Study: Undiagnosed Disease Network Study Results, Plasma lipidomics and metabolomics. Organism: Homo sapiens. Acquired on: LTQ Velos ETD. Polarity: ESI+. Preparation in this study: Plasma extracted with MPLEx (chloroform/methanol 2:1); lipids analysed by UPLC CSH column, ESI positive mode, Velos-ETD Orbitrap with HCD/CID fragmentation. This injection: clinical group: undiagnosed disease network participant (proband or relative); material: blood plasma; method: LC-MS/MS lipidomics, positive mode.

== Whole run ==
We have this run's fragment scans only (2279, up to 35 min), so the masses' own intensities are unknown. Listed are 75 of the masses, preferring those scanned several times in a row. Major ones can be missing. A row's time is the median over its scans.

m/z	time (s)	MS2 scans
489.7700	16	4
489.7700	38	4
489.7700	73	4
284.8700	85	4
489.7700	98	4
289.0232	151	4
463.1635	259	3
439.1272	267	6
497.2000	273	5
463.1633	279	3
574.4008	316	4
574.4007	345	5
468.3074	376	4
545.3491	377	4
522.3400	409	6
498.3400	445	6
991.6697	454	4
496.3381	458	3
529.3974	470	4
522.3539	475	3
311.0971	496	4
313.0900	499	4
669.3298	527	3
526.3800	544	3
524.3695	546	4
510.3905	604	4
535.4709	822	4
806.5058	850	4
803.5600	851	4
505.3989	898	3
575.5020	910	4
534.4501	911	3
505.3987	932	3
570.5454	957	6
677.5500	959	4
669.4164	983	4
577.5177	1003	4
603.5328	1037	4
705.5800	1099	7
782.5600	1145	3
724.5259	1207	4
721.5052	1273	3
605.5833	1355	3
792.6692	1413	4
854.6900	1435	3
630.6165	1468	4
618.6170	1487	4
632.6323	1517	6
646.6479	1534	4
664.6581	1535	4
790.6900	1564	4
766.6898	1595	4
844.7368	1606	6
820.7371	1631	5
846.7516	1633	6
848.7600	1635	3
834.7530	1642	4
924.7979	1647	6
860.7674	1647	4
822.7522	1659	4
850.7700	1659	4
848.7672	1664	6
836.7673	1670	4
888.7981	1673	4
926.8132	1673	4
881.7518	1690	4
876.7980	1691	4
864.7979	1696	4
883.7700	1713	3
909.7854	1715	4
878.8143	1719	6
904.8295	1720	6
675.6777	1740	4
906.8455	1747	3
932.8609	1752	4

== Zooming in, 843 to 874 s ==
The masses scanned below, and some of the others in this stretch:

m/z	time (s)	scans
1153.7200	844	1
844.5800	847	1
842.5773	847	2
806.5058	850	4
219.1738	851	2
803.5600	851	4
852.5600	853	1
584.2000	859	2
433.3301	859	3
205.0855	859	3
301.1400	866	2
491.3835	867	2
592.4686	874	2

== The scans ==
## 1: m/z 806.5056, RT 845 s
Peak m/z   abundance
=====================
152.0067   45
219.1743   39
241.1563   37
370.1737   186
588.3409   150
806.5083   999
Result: Tentatively CC(C)Cc1cc(Cn2c(=O)n(Cc3cc(CC(C)C)c(O)c(C(C)(C)C)c3)c(=O)n(Cc3cc(CC(C)C)c(O)c(C(C)(C)C)c3)c2=O)cc(C(C)(C)C)c1O or a related isomer (C48H69N3O6, [M+Na]+). Confidence 0.51.
Peak formulas, by exact mass:
- 152.0067 C3H3N3NaO3+
- 219.1743 C15H23O+
- 241.1563 C15H22NaO+
- 370.1737 C18H25N3NaO4+
- 806.5083 C48H69N3NaO6+ precursor

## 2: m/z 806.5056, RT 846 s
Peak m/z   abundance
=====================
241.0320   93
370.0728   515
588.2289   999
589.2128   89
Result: Best ion formula, uncertain: C48H69N3NaO6+. A better scan would help confirm this. Some main peaks are unassigned, so the spectrum may be mixed.

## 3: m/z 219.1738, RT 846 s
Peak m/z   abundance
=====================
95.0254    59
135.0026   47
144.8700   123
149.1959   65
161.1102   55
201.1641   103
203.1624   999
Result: The ion is C15H23O+. A better scan would help confirm this. Some main peaks are unassigned, so the spectrum may be mixed.

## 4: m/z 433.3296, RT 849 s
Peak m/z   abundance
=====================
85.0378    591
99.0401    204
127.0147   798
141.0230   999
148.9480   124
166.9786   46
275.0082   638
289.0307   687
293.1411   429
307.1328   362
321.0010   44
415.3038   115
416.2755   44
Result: Best ion formula, uncertain: C27H45O4+. A better scan would help confirm this. Some main peaks are unassigned, so the spectrum may be mixed.

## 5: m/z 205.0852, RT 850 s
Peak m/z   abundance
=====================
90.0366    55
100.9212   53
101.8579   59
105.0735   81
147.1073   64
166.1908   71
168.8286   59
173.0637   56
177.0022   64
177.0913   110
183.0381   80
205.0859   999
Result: Best ion formula, uncertain: C12H13O3+.

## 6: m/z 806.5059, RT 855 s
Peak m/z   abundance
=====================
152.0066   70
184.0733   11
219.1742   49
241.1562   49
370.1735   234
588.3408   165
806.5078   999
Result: Tentatively CC(C)Cc1cc(Cn2c(=O)n(Cc3cc(CC(C)C)c(O)c(C(C)(C)C)c3)c(=O)n(Cc3cc(CC(C)C)c(O)c(C(C)(C)C)c3)c2=O)cc(C(C)(C)C)c1O or a related isomer (C48H69N3O6, [M+Na]+). Confidence 0.51.
Peak formulas, by exact mass:
- 152.0066 C3H3N3NaO3+
- 219.1742 C15H23O+
- 241.1562 C15H22NaO+
- 370.1735 C18H25N3NaO4+
- 806.5078 C48H69N3NaO6+ precursor

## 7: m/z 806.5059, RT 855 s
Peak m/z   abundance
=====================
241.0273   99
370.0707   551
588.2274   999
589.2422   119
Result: Best ion formula, uncertain: C48H69N3NaO6+. A better scan would help confirm this. Some main peaks are unassigned, so the spectrum may be mixed.

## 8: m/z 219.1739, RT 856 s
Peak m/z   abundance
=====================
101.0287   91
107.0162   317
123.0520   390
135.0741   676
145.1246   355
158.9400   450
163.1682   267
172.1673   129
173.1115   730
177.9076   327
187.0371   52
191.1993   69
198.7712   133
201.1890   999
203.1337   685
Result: Best ion formula, uncertain: C15H23O+. A better scan would help confirm this. Some main peaks are unassigned, so the spectrum may be mixed.

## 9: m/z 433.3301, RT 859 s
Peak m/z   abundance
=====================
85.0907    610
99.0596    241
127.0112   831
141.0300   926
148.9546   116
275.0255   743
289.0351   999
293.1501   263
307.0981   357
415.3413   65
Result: Best ion formula, uncertain: C27H45O4+. A better scan would help confirm this. Some main peaks are unassigned, so the spectrum may be mixed.

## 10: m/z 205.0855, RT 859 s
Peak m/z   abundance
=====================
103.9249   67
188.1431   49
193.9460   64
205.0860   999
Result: Best ion formula, uncertain: C12H13O3+.

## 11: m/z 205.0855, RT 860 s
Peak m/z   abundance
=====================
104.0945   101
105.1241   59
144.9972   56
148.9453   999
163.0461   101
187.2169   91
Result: Best ion formula, uncertain: C12H13O3+. A better scan would help confirm this. Some main peaks are unassigned, so the spectrum may be mixed.

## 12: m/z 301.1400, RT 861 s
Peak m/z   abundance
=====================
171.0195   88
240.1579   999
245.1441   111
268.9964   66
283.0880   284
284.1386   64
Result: Best ion formula, uncertain: C16H22NaO4+. A better scan would help confirm this.

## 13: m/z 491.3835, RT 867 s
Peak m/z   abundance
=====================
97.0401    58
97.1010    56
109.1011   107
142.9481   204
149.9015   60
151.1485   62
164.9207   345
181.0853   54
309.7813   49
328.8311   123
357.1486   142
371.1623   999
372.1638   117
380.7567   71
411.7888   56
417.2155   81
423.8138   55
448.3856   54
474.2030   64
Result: Small ions: 151.1485 C11H19+, 109.1011 C8H13+, 97.1010 C7H13+.

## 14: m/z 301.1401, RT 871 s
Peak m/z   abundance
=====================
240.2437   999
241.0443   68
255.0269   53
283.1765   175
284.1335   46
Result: The ion is C16H22NaO4+. Another ion of the same compound would help confirm this.

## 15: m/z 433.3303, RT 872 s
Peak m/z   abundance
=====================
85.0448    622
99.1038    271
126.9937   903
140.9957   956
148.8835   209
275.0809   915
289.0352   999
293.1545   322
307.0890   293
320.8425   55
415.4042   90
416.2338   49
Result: Best ion formula, uncertain: C27H45O4+. A better scan would help confirm this. Some main peaks are unassigned, so the spectrum may be mixed.

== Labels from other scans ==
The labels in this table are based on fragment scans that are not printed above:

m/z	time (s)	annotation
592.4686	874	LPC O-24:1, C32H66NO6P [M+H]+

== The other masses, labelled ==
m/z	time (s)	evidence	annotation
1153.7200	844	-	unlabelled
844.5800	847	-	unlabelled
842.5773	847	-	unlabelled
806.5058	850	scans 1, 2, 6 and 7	tentatively CC(C)Cc1cc(Cn2c(=O)n(Cc3cc(CC(C)C)c(O)c(C(C)(C)C)c3)c(=O)n(Cc3cc(CC(C)C)c(O)c(C(C)(C)C)c3)c2=O)cc(C(C)(C)C)c1O or an isomer, C48H69N3O6 [M+Na]+, usually a lab contaminant
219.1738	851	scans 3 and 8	probably C15H23O+ (the spectrum may be mixed)
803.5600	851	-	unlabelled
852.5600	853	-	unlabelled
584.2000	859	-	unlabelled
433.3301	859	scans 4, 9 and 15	tentatively C27H45O4+ (the spectrum may be mixed)
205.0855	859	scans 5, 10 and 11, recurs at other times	tentatively C12H13O3+ (perhaps background, or a peak's tail)
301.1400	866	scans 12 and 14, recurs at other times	tentatively C16H22NaO4+ (perhaps background, or a peak's tail)
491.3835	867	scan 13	unlabelled